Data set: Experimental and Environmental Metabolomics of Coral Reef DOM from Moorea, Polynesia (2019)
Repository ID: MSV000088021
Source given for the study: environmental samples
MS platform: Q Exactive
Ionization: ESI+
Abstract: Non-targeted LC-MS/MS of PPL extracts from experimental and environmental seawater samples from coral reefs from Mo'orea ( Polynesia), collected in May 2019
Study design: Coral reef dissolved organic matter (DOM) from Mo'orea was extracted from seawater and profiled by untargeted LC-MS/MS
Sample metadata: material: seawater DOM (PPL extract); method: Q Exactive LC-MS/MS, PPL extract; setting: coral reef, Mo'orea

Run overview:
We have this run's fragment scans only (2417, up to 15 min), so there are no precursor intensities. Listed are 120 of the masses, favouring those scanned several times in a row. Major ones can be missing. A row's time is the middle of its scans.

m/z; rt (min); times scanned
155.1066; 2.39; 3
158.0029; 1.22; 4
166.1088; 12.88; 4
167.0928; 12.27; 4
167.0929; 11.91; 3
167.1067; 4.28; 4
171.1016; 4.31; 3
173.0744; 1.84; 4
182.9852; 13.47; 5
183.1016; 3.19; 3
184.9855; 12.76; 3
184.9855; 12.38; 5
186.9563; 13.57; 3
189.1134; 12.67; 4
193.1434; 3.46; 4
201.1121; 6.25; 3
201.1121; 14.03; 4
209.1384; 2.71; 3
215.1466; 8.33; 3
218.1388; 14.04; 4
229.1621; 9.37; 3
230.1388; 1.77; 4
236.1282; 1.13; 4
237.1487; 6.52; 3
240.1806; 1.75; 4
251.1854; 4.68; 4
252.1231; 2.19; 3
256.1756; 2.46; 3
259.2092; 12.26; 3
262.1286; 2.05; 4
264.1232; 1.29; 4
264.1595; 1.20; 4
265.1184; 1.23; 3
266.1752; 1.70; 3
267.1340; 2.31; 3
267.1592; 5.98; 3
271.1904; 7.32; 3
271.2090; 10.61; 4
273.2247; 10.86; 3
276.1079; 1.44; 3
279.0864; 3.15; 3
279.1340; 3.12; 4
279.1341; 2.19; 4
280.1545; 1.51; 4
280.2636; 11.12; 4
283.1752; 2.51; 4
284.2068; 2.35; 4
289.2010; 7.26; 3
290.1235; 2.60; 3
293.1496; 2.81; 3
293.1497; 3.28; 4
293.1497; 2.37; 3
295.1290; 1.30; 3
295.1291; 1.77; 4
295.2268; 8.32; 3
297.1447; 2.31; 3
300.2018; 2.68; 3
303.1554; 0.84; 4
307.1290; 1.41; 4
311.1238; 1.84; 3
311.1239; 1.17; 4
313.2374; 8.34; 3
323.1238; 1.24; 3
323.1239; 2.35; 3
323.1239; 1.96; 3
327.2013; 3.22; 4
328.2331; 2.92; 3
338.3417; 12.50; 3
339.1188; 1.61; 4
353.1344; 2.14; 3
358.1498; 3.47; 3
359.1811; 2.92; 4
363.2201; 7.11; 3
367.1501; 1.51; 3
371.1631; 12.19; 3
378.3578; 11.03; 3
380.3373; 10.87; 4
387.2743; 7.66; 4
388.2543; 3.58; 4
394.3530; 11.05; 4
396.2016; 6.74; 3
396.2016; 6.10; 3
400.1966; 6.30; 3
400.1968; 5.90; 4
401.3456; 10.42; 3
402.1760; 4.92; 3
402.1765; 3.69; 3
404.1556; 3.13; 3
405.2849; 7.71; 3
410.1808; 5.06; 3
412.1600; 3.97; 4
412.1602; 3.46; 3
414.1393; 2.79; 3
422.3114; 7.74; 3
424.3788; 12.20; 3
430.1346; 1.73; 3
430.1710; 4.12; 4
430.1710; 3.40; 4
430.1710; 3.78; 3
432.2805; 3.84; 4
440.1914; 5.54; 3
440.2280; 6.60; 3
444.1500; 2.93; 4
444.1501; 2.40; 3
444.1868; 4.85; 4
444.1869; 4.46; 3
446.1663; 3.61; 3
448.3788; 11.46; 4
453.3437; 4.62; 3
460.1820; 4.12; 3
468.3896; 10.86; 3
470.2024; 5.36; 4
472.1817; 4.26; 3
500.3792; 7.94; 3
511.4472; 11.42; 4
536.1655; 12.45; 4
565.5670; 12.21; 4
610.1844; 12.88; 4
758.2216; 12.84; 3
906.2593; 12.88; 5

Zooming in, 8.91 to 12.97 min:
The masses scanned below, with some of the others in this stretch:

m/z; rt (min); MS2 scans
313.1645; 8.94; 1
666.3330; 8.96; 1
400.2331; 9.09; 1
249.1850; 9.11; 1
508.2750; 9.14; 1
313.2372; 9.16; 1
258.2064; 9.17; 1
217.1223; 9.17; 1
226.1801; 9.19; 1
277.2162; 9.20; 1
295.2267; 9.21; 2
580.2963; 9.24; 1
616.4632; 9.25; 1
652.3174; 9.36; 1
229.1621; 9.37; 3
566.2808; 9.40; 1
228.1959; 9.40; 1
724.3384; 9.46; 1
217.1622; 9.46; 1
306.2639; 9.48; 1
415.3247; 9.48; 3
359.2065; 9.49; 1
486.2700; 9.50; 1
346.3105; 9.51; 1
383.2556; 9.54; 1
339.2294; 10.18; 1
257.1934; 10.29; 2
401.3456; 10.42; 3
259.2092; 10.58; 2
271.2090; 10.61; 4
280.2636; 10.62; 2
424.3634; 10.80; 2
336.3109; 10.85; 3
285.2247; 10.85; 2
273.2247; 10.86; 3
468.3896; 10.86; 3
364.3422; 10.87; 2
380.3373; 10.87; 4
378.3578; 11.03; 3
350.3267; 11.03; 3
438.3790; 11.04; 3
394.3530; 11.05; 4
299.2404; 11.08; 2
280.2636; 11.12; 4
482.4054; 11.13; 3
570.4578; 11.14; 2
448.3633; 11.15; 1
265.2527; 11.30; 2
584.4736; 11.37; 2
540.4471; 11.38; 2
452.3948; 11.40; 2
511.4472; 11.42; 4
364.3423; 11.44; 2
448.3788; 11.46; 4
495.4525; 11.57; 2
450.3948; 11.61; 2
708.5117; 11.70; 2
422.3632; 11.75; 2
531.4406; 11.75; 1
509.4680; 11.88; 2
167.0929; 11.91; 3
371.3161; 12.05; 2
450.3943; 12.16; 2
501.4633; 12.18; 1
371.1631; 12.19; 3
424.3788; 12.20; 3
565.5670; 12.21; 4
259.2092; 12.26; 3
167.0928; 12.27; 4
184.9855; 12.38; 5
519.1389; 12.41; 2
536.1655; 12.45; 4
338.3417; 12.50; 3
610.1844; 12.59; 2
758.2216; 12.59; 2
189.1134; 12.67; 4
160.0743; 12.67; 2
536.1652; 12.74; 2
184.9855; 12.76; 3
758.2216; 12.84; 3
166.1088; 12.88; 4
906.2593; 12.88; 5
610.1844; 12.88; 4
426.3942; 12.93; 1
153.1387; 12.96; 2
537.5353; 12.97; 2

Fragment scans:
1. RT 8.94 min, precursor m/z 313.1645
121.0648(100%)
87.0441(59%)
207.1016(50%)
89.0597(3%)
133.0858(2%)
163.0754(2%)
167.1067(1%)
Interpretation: Tentative composition C16H25O6+.

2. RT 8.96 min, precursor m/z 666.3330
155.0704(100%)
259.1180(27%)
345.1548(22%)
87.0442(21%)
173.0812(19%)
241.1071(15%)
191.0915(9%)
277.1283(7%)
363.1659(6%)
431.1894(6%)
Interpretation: Likely formula C30H48O15 ([M+NH4]+, ion C30H52NO15+). Class: Carboxylic acids and derivatives.
Structure candidates for C30H48O15 [M+NH4]+, most likely first: CCOC(=O)CC(C)OC(=O)CC(C)OC(=O)CC(C)OC(=O)CC(C)OC(=O)CC(C)OC(=O)CC(C)OC(=O)CC(C)O (in silico) (0.14) | not listed (0.86)

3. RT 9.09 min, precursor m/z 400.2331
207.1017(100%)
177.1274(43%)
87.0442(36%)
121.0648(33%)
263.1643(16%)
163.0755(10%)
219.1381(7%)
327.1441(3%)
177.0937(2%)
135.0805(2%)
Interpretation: Likely formula C20H30O7 ([M+NH4]+, ion C20H34NO7+). Class: Benzene and substituted derivatives.
Structure candidates for C20H30O7 [M+NH4]+, most likely first: Cc1cc(CCC(=O)OCCOCCOCC(=O)O)cc(C(C)(C)C)c1O (in silico) (0.10) | not listed (0.90)

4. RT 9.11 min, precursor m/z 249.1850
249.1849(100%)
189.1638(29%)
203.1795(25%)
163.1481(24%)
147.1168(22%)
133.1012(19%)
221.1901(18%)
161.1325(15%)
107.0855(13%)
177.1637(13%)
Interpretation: Ion formula C16H25O2+; adduct and structure open.

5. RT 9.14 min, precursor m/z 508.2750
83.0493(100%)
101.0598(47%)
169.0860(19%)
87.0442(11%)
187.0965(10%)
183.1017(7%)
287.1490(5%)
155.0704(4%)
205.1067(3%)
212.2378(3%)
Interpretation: Likely formula C23H38O11 ([M+NH4]+, ion C23H42NO11+). Class: Carboxylic acids and derivatives.

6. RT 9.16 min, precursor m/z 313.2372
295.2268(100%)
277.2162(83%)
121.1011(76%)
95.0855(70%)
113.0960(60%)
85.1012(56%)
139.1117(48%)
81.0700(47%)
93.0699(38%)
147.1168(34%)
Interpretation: Assigned ions: 295.2268 C18H31O3+, 277.2162 C18H29O2+, 121.1011 C9H13+. Ion formula C18H33O4+; adduct and structure open.

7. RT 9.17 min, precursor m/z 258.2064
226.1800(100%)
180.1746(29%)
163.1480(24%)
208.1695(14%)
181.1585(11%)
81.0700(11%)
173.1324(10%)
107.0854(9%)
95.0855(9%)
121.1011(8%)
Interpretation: Assigned product ions: 226.1800 C13H24NO2+, 180.1746 C12H22N+. Ion formula C14H28NO3+; adduct and structure open. Class: Fatty Acyls.

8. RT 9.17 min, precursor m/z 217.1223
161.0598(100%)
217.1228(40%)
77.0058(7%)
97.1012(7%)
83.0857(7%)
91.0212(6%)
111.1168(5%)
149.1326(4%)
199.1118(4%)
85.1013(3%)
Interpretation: Ion formula C14H17O2+; adduct and structure open.

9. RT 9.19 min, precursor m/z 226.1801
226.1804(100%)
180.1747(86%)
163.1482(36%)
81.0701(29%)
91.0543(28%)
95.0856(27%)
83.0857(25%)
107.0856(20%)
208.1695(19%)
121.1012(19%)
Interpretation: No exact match. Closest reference: Brassylic acid, O=C(O)CCCCCCCCCCCC(=O)O ([M+H-H2O]+ 227.1642), shifted by -0.9840 (+HN -O). That gives C13H24NO2+. The scaffold is a hypothesis.

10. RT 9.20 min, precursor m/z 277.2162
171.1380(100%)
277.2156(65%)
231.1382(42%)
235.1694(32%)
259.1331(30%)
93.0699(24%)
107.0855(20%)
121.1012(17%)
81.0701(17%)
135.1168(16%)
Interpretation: Ion formula C18H29O2+; adduct and structure open.

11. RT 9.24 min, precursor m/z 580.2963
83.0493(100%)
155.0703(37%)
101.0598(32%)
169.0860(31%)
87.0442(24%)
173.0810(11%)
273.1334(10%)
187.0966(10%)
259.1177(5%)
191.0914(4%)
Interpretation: Assigned ions: 169.0860 C9H13O3+, 155.0703 C8H11O3+, 101.0598 C5H9O2+, 83.0493 C5H7O+. Likely formula C26H42O13 ([M+NH4]+, ion C26H46NO13+). Class: Carboxylic acids and derivatives.

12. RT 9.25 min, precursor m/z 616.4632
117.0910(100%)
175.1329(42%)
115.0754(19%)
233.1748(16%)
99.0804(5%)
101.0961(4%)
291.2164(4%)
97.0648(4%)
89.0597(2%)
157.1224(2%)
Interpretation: [M+NH4]+ of C30H62O11: PPG (10), CC(O)COC(C)COC(C)COC(C)COC(C)COC(C)COC(C)COC(C)COC(C)COC(C)CO, or an isomer much like it. Class: Organooxygen compounds.
Structure candidates for C30H62O11 [M+NH4]+, most likely first: PPG (10), CC(O)COC(C)COC(C)COC(C)COC(C)COC(C)COC(C)COC(C)COC(C)COC(C)CO (0.48) | CC(O)COC(C)COC(C)COC(C)COC(C)COCC(C)OCC(C)OCC(C)OCC(C)OCC(C)O (0.10) | not listed (0.42)

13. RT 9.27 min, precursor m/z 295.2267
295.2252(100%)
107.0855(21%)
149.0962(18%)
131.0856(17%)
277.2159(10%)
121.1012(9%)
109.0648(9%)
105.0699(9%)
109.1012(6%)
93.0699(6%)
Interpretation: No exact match. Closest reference: FA 18:4;O ([M+H]+ 293.2111), shifted by +2.0157 (+H2). Formula C18H30O3, [M+H]+. Treat the relationship as a lead only.

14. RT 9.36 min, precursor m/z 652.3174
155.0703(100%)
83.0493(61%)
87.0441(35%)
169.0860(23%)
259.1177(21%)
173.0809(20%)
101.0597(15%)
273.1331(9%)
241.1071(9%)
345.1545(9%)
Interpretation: Likely formula C29H46O15 ([M+NH4]+, ion C29H50NO15+). Class: Carboxylic acids and derivatives.

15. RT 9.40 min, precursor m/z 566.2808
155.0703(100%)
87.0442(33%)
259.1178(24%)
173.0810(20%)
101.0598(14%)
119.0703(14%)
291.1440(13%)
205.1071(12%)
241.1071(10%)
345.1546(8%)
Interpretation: Likely formula C25H40O13 ([M+NH4]+, ion C25H44NO13+). Class: Carboxylic acids and derivatives.
Structure candidates for C25H40O13 [M+NH4]+, most likely first: COC(=O)CC(C)OC(=O)CC(C)OC(=O)CC(C)OC(=O)CC(C)OC(=O)CC(C)OC(=O)CC(C)O (in silico) (0.16) | not listed (0.84)

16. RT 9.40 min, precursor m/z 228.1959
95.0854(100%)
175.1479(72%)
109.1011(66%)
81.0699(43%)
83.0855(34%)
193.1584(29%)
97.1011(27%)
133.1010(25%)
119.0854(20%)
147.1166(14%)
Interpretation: Ion formula C13H26NO2+; adduct and structure open. Class: Fatty Acyls.

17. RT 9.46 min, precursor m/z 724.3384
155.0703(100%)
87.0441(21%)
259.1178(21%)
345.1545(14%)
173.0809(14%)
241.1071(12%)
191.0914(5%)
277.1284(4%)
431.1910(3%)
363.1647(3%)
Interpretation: Assigned product ions: 155.0703 C8H11O3+, 87.0441 C4H7O2+. Likely formula C32H50O17 ([M+NH4]+, ion C32H54NO17+). Class: Carboxylic acids and derivatives.
Structure candidates for C32H50O17 [M+NH4]+, most likely first: CC(O)CC(=O)OC(C)CC(=O)OC(C)CC(=O)OC(C)CC(=O)OC(C)CC(=O)OC(C)CC(=O)OC(C)CC(=O)OC(C)CC(=O)O (in silico) (0.24) | not listed (0.76)

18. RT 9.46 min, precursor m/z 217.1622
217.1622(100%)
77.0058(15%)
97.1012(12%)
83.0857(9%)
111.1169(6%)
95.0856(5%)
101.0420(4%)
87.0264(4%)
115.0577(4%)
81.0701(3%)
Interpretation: Likely formula C12H24OS ([M+H]+, ion C12H25OS+).

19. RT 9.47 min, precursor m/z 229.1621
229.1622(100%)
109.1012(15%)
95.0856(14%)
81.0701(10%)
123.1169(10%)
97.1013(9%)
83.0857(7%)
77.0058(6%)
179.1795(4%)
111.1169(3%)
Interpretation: Likely formula C13H24OS ([M+H]+, ion C13H25OS+).

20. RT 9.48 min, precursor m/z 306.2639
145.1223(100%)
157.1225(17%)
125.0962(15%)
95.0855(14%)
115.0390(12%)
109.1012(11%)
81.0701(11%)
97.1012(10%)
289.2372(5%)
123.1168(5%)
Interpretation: Fragments: 157.1225 C9H17O2+, 145.1223 C8H17O2+. Tentative composition C16H36NO4+.

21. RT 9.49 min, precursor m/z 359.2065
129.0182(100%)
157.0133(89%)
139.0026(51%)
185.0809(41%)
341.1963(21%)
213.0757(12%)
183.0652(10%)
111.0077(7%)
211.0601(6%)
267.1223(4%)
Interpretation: Ion formula C18H31O7+; adduct and structure open. Class: Carboxylic acids and derivatives.

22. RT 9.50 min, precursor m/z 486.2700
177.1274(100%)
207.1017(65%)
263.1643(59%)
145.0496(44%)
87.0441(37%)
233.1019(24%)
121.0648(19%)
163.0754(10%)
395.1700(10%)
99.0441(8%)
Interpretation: Assigned ions: 263.1643 C16H23O3+, 233.1019 C10H17O6+, 207.1017 C12H15O3+, 177.1274 C12H17O+, 145.0496 C6H9O4+, 87.0441 C4H7O2+. Likely formula C24H36O9 ([M+NH4]+, ion C24H40NO9+). Class: Benzene and substituted derivatives.
Structure candidates for C24H36O9 [M+NH4]+, most likely first: Cc1cc(CCC(=O)OCCOCCOCCOC(=O)CCC(=O)O)cc(C(C)(C)C)c1O (in silico) (0.17) | not listed (0.83)

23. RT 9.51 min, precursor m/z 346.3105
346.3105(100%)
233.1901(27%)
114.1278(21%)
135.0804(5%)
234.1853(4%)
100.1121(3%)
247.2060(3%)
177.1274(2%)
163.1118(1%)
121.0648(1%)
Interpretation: Likely formula C23H39NO ([M+H]+, ion C23H40NO+).

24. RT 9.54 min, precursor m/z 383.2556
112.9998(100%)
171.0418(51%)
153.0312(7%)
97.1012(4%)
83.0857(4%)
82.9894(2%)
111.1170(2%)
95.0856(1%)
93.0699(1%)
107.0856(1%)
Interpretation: Candidate ion formulas, none certain: C18H40O6P+, score 0.62; C23H36NaO3+, score 0.15. Top candidate: [M+H]+ of C18H39O6P. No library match.

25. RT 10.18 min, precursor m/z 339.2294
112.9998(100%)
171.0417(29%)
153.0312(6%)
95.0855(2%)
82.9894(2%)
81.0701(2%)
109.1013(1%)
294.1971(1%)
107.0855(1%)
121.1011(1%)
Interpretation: Candidate ion formulas, none certain: C16H36O5P+, score 0.40; C21H32NaO2+, score 0.14. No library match.

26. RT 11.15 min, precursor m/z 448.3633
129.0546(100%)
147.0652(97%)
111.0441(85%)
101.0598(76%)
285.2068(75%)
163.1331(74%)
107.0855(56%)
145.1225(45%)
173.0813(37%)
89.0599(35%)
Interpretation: Ion formula C24H50NO6+; adduct and structure open.

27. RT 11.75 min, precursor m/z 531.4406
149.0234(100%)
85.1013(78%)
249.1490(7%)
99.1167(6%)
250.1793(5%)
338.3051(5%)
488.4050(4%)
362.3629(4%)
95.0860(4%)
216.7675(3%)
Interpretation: Ion formula C34H59O4+; adduct and structure open. Class: Benzene and substituted derivatives.

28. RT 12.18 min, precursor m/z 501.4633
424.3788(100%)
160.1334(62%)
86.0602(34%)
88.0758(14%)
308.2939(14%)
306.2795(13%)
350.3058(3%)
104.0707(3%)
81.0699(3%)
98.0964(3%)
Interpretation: Small ions: 160.1334 C8H18NO2+, 88.0758 C4H10NO+, 86.0602 C4H8NO+. Candidate ion formulas, none certain: C29H61N2O4+, score 0.11. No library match.

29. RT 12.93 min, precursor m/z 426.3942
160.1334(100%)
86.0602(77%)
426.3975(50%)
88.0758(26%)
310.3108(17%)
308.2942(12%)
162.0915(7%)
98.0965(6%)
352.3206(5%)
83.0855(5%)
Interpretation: Ion formula C26H52NO3+; adduct and structure open.

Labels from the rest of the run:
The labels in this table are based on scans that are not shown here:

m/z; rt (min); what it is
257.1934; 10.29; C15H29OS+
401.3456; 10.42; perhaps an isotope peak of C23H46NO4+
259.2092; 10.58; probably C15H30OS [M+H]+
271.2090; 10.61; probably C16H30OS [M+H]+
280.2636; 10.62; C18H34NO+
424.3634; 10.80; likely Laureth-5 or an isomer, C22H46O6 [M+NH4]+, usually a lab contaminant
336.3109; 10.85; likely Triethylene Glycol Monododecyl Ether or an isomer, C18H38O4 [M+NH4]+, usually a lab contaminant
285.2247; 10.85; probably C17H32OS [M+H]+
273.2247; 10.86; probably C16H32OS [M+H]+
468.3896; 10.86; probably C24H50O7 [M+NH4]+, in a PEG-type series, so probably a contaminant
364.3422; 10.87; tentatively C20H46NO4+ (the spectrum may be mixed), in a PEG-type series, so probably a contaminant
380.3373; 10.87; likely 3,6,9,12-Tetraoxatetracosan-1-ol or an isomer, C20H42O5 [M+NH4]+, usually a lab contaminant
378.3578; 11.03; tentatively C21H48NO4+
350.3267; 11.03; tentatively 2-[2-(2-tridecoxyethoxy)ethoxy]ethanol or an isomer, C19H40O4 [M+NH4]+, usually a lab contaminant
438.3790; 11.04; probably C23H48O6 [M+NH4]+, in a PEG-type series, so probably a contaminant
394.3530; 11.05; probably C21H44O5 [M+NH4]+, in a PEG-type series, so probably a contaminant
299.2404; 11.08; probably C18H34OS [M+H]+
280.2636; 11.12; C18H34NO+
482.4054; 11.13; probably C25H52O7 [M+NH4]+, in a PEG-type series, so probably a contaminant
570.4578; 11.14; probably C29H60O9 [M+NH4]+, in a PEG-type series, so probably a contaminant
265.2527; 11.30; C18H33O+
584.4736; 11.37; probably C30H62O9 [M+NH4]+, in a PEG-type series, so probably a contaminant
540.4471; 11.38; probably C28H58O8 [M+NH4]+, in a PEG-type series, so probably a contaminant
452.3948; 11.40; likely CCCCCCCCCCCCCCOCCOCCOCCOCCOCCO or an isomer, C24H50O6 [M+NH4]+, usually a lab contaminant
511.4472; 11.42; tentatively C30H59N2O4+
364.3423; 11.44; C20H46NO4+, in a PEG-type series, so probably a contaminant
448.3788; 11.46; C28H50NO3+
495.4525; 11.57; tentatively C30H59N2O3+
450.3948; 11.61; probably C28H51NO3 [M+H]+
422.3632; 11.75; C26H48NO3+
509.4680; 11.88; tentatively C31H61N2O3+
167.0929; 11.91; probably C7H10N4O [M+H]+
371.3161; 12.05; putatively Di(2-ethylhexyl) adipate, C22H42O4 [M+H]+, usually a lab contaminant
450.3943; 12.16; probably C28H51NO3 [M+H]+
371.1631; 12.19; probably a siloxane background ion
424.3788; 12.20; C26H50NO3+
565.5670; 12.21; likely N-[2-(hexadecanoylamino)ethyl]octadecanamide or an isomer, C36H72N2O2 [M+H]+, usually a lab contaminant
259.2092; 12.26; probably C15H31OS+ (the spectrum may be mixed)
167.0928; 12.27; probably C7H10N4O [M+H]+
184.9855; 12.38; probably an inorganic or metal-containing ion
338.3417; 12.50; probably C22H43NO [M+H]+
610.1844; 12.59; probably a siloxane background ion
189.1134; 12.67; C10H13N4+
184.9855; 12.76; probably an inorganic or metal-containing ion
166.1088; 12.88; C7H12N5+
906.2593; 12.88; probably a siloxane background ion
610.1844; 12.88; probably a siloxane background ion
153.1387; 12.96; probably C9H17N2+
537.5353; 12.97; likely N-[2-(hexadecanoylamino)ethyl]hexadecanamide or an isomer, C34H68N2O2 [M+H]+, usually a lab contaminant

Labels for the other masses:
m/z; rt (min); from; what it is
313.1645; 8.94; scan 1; tentatively C16H25O6+
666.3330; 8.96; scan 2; probably C30H48O15 [M+NH4]+
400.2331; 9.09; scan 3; probably C20H30O7 [M+NH4]+
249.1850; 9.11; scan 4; C16H25O2+
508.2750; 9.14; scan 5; probably C23H38O11 [M+NH4]+
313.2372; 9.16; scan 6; C18H33O4+
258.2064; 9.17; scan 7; C14H28NO3+
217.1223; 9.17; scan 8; C14H17O2+
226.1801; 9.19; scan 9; C13H24NO2+
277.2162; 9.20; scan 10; C18H29O2+
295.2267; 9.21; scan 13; probably C18H30O3 [M+H]+
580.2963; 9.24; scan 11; probably C26H42O13 [M+NH4]+
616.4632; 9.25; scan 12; PPG (10) or an isomer, C30H62O11 [M+NH4]+, usually a lab contaminant
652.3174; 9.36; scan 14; probably C29H46O15 [M+NH4]+
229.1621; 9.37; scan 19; probably C13H24OS [M+H]+
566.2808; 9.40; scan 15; probably C25H40O13 [M+NH4]+
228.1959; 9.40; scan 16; C13H26NO2+
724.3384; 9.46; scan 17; probably C32H50O17 [M+NH4]+
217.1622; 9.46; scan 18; probably C12H24OS [M+H]+
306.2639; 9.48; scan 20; tentatively C16H36NO4+
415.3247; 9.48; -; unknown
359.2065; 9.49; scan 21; C18H31O7+
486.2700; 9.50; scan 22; probably C24H36O9 [M+NH4]+
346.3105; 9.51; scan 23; probably C23H39NO [M+H]+
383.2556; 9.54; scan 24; unknown
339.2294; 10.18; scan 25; unknown
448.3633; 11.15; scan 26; C24H50NO6+
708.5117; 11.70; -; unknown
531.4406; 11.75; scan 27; C34H59O4+
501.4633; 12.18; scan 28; unknown
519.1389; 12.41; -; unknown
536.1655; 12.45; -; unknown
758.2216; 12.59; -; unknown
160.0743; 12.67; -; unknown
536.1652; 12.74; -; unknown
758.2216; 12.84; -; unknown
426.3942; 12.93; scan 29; C26H52NO3+